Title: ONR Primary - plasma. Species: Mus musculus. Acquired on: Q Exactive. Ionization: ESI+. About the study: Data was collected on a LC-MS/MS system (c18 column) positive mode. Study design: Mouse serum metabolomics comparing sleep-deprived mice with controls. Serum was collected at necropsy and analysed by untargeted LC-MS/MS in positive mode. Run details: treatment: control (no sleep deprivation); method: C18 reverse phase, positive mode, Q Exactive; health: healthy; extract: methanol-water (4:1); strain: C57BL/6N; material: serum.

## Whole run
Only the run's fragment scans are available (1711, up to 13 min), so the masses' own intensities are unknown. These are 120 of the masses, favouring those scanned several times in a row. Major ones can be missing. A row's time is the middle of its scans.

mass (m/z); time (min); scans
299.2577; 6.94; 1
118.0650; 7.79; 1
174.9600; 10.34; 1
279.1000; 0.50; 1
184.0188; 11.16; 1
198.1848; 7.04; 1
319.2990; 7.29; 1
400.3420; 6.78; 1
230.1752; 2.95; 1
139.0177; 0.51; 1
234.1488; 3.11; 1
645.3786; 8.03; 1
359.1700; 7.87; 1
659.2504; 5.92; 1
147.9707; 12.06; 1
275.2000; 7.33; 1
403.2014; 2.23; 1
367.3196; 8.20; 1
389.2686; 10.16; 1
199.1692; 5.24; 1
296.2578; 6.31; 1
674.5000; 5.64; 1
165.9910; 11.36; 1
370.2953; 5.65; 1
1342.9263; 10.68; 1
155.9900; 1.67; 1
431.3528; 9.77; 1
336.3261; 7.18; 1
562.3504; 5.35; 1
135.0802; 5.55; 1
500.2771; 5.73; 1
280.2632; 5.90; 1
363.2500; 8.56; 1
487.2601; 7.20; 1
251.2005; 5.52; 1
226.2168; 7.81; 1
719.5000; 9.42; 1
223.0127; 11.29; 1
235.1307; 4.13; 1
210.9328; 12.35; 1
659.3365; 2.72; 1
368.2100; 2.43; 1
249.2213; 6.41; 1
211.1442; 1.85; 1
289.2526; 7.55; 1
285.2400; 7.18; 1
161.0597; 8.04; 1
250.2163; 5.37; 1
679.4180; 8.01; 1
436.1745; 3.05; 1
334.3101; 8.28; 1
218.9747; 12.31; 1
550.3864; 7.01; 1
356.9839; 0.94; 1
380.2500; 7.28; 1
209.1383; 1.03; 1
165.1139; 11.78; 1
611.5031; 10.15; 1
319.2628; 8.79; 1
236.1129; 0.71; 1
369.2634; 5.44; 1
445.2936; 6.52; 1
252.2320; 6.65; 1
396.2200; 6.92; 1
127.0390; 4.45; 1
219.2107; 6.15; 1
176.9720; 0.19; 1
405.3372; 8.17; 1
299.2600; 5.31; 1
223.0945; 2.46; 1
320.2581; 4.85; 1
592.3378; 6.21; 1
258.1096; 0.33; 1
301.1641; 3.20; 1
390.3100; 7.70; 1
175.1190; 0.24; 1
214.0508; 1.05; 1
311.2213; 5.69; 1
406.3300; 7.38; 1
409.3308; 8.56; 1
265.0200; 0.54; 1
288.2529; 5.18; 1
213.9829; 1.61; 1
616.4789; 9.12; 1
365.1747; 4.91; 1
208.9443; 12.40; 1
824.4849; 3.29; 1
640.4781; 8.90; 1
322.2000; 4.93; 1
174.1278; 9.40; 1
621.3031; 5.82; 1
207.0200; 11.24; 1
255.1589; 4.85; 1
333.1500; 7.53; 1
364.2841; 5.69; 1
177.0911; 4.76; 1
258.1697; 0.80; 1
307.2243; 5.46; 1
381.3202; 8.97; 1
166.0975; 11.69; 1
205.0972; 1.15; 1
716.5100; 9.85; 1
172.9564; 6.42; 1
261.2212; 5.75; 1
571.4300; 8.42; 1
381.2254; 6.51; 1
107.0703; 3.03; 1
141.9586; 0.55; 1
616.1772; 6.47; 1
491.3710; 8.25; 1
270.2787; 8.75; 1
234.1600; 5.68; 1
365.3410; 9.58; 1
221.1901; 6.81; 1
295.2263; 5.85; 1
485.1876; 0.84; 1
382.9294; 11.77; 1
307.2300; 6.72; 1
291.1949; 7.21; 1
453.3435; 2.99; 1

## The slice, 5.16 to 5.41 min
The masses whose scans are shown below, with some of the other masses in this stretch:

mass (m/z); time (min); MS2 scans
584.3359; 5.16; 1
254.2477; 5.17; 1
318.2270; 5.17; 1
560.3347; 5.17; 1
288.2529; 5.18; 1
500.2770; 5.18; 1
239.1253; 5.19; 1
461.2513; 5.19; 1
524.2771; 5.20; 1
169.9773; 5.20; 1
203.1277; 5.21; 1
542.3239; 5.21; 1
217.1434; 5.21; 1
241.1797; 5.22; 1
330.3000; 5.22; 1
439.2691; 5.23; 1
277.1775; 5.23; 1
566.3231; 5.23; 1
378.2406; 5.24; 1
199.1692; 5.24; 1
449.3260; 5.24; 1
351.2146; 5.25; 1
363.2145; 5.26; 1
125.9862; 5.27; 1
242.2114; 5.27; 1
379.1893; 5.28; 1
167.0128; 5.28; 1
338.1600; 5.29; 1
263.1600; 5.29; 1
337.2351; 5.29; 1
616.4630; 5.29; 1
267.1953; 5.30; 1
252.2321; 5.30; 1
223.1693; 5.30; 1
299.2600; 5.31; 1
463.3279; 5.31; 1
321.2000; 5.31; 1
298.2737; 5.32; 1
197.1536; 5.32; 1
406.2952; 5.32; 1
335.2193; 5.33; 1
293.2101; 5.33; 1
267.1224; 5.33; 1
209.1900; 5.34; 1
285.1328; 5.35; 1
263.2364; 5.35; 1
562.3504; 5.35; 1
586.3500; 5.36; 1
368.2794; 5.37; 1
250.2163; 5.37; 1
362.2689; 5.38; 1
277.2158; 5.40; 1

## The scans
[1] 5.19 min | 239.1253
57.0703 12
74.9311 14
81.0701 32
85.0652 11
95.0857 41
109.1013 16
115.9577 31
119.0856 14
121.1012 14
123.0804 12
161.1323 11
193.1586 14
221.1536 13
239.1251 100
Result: Ion C11H20NaO4+, likely [M+Na]+ of C11H20O4; structure open.
Annotated peaks:
- 239.1251 C11H20NaO4+ precursor
- 123.0804 C8H11O+
- 121.1012 C9H13+
- 119.0856 C9H11+
- 109.1013 C8H13+ (C3H7NaO4 lost)
- 95.0857 C7H11+ (C4H9NaO4 lost)
- 85.0652 C5H9O+ (C6H11NaO3 lost)
- 81.0701 C6H9+ (C5H11NaO4 lost)
- 57.0703 C4H9+ (C7H11NaO4 lost)

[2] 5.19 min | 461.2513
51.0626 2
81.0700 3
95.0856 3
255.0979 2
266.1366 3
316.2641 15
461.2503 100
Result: Best ion formula, uncertain: C24H38NaO7+. Another ion of the same compound would help confirm this.

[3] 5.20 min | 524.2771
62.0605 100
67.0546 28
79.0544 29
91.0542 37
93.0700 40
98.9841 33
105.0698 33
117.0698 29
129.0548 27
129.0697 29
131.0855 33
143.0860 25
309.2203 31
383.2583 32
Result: Best formula C27H42NO7P as [M+H]+; not identified further.
Annotated peaks:
- 383.2583 C25H35O3+ (C2H8NO4P lost)
- 309.2203 C22H29O+
- 143.0860 C11H11+
- 131.0855 C10H11+
- 129.0697 C10H9+
- 129.0548 C6H9O3+
- 117.0698 C9H9+
- 105.0698 C8H9+
- 98.9841 H4O4P+
- 93.0700 C7H9+
- 91.0542 C7H7+
- 79.0544 C6H7+
- 67.0546 C5H7+
- 62.0605 C2H8NO+

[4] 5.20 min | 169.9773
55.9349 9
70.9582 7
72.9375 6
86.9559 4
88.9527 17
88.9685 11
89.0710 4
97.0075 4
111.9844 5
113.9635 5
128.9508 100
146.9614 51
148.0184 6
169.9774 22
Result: Reads as inorganic or metal-containing ion.

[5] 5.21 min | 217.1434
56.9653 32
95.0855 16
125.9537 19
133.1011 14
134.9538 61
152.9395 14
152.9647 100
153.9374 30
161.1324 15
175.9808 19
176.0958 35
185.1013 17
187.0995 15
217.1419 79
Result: Appears at about the same time as scan 1, and together they fit one molecule, C11H20O4, as [M+Na]+ there and [M+H]+ here. That would make the ion C11H21O4+.

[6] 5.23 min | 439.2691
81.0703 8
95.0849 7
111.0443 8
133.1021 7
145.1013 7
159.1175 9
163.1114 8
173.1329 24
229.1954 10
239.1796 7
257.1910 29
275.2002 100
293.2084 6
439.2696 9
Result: Best ion formula, uncertain: C24H39O7+.
Annotated peaks:
- 439.2696 C24H39O7+ precursor
- 275.2002 C18H27O2+ (C6H12O5 lost)
- 257.1910 C18H25O+ (C6H14O6 lost)
- 239.1796 C18H23+
- 229.1954 C17H25+
- 173.1329 C13H17+
- 163.1114 C11H15O+
- 159.1175 C12H15+
- 145.1013 C11H13+
- 133.1021 C10H13+
- 111.0443 C6H7O2+
- 95.0849 C7H11+
- 81.0703 C6H9+

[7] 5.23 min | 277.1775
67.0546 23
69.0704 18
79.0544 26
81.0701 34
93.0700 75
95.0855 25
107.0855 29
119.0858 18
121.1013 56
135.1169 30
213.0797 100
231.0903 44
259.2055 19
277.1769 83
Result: Best ion formula, uncertain: C15H26NaO3+.
Annotated peaks:
- 277.1769 C15H26NaO3+ precursor
- 135.1169 C10H15+ (C5H11NaO3 lost)
- 121.1013 C9H13+ (C6H13NaO3 lost)
- 119.0858 C9H11+
- 107.0855 C8H11+ (C7H15NaO3 lost)
- 95.0855 C7H11+ (C8H15NaO3 lost)
- 93.0700 C7H9+ (C8H17NaO3 lost)
- 81.0701 C6H9+ (C9H17NaO3 lost)
- 79.0544 C6H7+ (C9H19NaO3 lost)
- 69.0704 C5H9+
- 67.0546 C5H7+

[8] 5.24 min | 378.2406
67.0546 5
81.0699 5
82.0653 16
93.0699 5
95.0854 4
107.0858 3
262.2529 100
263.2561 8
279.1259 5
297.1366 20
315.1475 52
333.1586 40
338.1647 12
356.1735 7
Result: Best ion formula, uncertain: C18H37NO5P+. Some main peaks are unassigned, so the spectrum may be mixed.

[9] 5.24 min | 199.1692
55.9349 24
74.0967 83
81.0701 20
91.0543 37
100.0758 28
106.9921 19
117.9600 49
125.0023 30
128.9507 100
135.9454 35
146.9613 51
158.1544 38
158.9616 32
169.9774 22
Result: Ion C12H23O2+, likely [M+H]+ of C12H22O2; structure open. Some main peaks are unassigned, so the spectrum may be mixed.

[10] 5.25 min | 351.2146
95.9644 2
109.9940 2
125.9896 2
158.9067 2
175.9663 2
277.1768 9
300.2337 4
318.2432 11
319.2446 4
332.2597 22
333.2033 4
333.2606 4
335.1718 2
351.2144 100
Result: Best ion formula, uncertain: C18H32NaO5+. A better scan would help confirm this.

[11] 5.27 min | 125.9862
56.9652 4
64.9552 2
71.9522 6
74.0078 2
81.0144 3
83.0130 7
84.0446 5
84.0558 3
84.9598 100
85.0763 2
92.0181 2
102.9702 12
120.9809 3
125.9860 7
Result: Likely calcium adduct ion: CaC3H4NO2+.

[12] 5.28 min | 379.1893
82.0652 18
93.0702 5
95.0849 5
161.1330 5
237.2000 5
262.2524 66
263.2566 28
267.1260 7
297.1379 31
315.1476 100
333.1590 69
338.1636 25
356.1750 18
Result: By mass alone: 93.0702 C7H9+, 82.0652 C5H8N+. No confident formula. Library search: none.

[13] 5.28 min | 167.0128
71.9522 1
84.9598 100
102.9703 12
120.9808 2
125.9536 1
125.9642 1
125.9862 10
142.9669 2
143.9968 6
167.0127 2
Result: Reads as inorganic or metal-containing ion.

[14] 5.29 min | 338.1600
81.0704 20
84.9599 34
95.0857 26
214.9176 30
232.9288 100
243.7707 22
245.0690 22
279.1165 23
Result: By mass alone: 95.0857 C7H11+, 81.0704 C6H9+. No confident formula. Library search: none.

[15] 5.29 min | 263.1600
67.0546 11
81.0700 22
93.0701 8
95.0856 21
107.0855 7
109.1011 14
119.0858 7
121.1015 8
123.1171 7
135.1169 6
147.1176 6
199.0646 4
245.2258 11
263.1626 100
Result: By mass alone: 135.1169 C10H15+, 109.1011 C8H13+, 107.0855 C8H11+, 95.0856 C7H11+, 93.0701 C7H9+, 81.0700 C6H9+, 67.0546 C5H7+. No confident formula. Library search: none.

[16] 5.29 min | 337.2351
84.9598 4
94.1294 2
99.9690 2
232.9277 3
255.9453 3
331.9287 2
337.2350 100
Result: Best ion formula, uncertain: C18H34NaO4+. A better scan would help confirm this.

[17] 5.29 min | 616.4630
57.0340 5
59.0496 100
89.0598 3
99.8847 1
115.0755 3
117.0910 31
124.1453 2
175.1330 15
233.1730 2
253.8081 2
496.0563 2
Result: [M+NH4]+ of C30H62O11, probably PPG (10), CC(O)COC(C)COC(C)COC(C)COC(C)COC(C)COC(C)COC(C)COC(C)COC(C)CO.
Annotated peaks:
- 175.1330 C9H19O3+
- 117.0910 C6H13O2+
- 59.0496 C3H7O+
- 57.0340 C3H5O+
Chance of each structure for C30H62O11 [M+NH4]+:
- PPG (10), CC(O)COC(C)COC(C)COC(C)COC(C)COC(C)COC(C)COC(C)COC(C)COC(C)CO: 0.81
- CC(O)COC(C)COC(C)COC(C)COC(C)COCC(C)OCC(C)OCC(C)OCC(C)OCC(C)O: 0.06
- other: 0.13

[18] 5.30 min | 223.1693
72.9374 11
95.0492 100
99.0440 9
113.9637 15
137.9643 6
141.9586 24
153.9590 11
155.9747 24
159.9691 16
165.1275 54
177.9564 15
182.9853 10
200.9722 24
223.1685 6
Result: Ion C14H23O2+, likely [M+H]+ of C14H22O2; structure open.
Annotated peaks:
- 223.1685 C14H23O2+ precursor
- 165.1275 C11H17O+ (C3H6O lost)
- 99.0440 C5H7O2+ (C9H16 lost)
- 95.0492 C6H7O+ (C8H16O lost)
Chance of each structure for C14H22O2 [M+H]+:
- CCCCCCc1ccc(CCC(C)=O)o1 (in silico): 0.12
- 7,11-dimethyldodeca-6,10-diene-2,5-dione, CC(=O)CCC(=O)C=C(C)CCC=C(C)C: 0.04
- other: 0.84

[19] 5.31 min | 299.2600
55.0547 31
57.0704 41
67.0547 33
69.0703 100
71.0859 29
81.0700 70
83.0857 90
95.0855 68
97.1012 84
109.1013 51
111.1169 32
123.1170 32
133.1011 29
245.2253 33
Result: By mass alone: 123.1170 C9H15+, 111.1169 C8H15+, 109.1013 C8H13+, 97.1012 C7H13+, 95.0855 C7H11+, 83.0857 C6H11+, 81.0700 C6H9+, 71.0859 C5H11+, 69.0703 C5H9+, 67.0547 C5H7+, 57.0704 C4H9+, 55.0547 C4H7+. No confident formula. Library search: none.

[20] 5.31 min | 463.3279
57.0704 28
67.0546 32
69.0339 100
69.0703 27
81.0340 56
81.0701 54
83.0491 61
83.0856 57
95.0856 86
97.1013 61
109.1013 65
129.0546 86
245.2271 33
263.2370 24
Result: Ion C24H47O8+, likely [M+H]+ of C24H46O8; structure open.
Annotated peaks:
- 245.2271 C18H29+
- 129.0546 C6H9O3+
- 109.1013 C8H13+
- 97.1013 C7H13+
- 95.0856 C7H11+
- 83.0856 C6H11+
- 83.0491 C5H7O+
- 81.0701 C6H9+
- 81.0340 C5H5O+
- 69.0703 C5H9+
- 69.0339 C4H5O+
- 67.0546 C5H7+
- 57.0704 C4H9+
Chance of each structure for C24H46O8 [M+H]+:
- CCCCCCCCC1OC1CCCCCCCC(=O)OCC(O)C(O)C(O)C(O)CO: 0.09
- CCCCCCCCC(O)C(O)CCCCCCCC(=O)OCC(O)C1OCC(O)C1O (in silico): 0.07
- other: 0.84

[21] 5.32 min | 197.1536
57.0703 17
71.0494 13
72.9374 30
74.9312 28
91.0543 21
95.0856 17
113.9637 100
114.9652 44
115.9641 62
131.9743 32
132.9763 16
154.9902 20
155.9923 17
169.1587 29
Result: Best ion formula, uncertain: C12H21O2+. Some main peaks are unassigned, so the spectrum may be mixed.

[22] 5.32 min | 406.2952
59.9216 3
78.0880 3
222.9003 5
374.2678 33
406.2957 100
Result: Best ion formula, uncertain: C24H40NO4+. Likely class: Prenol lipids.
Annotated peaks:
- 406.2957 C24H40NO4+ precursor
- 374.2678 C23H36NO3+ (CH4O lost)
Chance of each structure for C24H39NO4 [M+H]+:
- COC1(C)CCCC2(C)CC3OC(=O)C(CNCCC4=CCCCC4)C3CC21O: 0.11
- CCN1CC2(C)CCC(OCOC)C34C5CC6CCC(OC)(C(CC23)C14)C5C6O: 0.03
- other: 0.86

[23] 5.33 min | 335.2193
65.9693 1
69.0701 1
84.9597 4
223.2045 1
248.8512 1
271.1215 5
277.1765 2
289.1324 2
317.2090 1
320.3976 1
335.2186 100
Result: Ion formula C18H32NaO4+; adduct and structure open. Another ion of the same compound would help confirm this.

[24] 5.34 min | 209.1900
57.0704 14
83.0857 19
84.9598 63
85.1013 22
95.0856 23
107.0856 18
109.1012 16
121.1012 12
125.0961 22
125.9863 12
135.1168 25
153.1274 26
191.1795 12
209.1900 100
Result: Ion formula C14H25O+; adduct and structure open.
Annotated peaks:
- 209.1900 C14H25O+ precursor
- 191.1795 C14H23+ (H2O lost)
- 153.1274 C10H17O+ (C4H8 lost)
- 135.1168 C10H15+ (C4H10O lost)
- 125.0961 C8H13O+ (C6H12 lost)
- 121.1012 C9H13+ (C5H12O lost)
- 109.1012 C8H13+ (C6H12O lost)
- 107.0856 C8H11+ (C6H14O lost)
- 95.0856 C7H11+ (C7H14O lost)
- 85.1013 C6H13+ (C8H12O lost)
- 83.0857 C6H11+ (C8H14O lost)
- 57.0704 C4H9+ (C10H16O lost)

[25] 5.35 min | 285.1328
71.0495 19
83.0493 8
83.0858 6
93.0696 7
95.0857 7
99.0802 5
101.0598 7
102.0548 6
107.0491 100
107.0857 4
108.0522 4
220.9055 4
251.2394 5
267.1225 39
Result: Ion C14H21O6+, likely [M+H]+ of C14H20O6; structure open.
Annotated peaks:
- 267.1225 C14H19O5+ (H2O lost)
- 107.0491 C7H7O+ (C7H14O5 lost)
- 101.0598 C5H9O2+ (C9H12O4 lost)
- 99.0802 C6H11O+ (C8H10O5 lost)
- 95.0857 C7H11+ (C7H10O6 lost)
- 93.0696 C7H9+ (C7H12O6 lost)
- 83.0858 C6H11+
- 83.0493 C5H7O+
- 71.0495 C4H7O+
Chance of each structure for C14H20O6 [M+H]+:
- O=C(CCc1ccc(O)cc1)OCC(CO)(CO)CO (in silico): 0.18
- other: 0.82

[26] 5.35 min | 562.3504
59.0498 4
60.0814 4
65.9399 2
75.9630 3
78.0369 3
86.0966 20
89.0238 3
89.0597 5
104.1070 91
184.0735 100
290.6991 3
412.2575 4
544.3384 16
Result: Probably PC 20:2, C28H52NO8P, as [M+H]+.
Annotated peaks:
- 544.3384 C28H51NO7P+ (H2O lost)
- 184.0735 C5H15NO4P+
- 104.1070 C5H14NO+
- 86.0966 C5H12N+
- 60.0814 C3H10N+

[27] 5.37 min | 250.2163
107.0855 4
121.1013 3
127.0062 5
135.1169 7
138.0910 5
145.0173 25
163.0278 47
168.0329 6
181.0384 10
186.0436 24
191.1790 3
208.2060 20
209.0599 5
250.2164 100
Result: Ion formula C16H28NO+; adduct and structure open. Another ion of the same compound would help confirm this.

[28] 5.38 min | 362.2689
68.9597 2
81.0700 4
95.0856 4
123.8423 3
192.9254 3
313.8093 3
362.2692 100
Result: Ion formula C22H36NO3+; adduct and structure open.

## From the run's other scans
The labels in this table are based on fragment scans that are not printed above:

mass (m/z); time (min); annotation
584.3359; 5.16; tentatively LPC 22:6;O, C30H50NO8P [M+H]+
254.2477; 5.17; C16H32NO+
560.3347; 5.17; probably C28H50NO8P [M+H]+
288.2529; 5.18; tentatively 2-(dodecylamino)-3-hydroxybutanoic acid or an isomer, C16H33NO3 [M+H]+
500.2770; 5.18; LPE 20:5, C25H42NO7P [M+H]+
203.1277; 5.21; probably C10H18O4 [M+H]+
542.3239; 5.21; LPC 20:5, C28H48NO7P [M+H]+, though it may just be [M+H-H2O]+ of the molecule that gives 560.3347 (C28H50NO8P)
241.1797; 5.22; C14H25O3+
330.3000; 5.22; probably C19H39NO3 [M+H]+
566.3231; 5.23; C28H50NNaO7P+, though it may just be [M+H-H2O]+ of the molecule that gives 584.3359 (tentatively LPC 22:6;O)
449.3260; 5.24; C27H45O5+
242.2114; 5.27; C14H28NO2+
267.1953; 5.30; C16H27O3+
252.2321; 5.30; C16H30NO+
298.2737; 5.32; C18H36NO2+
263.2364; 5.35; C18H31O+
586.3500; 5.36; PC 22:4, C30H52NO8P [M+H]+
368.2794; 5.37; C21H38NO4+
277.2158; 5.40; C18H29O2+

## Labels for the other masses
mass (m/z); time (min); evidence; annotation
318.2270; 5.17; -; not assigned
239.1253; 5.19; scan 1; probably C11H20O4 [M+Na]+
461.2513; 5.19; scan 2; tentatively C24H38NaO7+
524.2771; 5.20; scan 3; probably C27H42NO7P [M+H]+
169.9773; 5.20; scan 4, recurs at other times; probably an inorganic or metal-containing ion (perhaps background, or a peak's tail)
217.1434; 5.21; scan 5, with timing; probably [M+H]+ of the molecule that gives 239.1253 (C11H20O4)
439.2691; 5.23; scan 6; tentatively C24H39O7+
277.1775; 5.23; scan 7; tentatively C15H26NaO3+
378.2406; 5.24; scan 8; tentatively C18H37NO5P+ (the spectrum may be mixed)
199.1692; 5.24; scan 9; probably C12H22O2 [M+H]+ (the spectrum may be mixed)
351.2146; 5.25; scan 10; tentatively C18H32NaO5+
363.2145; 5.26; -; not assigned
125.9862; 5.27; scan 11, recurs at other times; probably a calcium adduct ion (perhaps background, or a peak's tail)
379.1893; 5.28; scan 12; not assigned
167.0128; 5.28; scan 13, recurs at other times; probably an inorganic or metal-containing ion (perhaps background, or a peak's tail)
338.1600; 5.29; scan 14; not assigned
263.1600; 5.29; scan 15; not assigned
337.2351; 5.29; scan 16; tentatively C18H34NaO4+
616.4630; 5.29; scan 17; likely PPG (10), C30H62O11 [M+NH4]+, usually a lab contaminant
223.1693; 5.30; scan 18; probably C14H22O2 [M+H]+
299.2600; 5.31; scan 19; not assigned
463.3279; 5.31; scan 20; probably C24H46O8 [M+H]+
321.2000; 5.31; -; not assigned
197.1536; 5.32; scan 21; tentatively C12H21O2+ (the spectrum may be mixed)
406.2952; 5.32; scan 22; tentatively C24H40NO4+
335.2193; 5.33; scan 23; probably C18H32NaO4+
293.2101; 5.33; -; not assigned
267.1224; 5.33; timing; probably [M+H-H2O]+ of the molecule that gives 285.1328 (C14H20O6)
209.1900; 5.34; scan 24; C14H25O+
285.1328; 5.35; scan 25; probably C14H20O6 [M+H]+
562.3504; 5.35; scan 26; likely PC 20:2, C28H52NO8P [M+H]+
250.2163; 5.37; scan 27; probably C16H28NO+
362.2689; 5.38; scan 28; probably C22H36NO3+

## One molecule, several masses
- At 5.19 min, 2 masses probably come from one molecule, C11H20O4: 239.1253 [M+Na]+ and 217.1434 [M+H]+.
- At 5.35 min, 2 masses probably come from one molecule, C14H20O6: 285.1328 [M+H]+ and 267.1224 [M+H-H2O]+.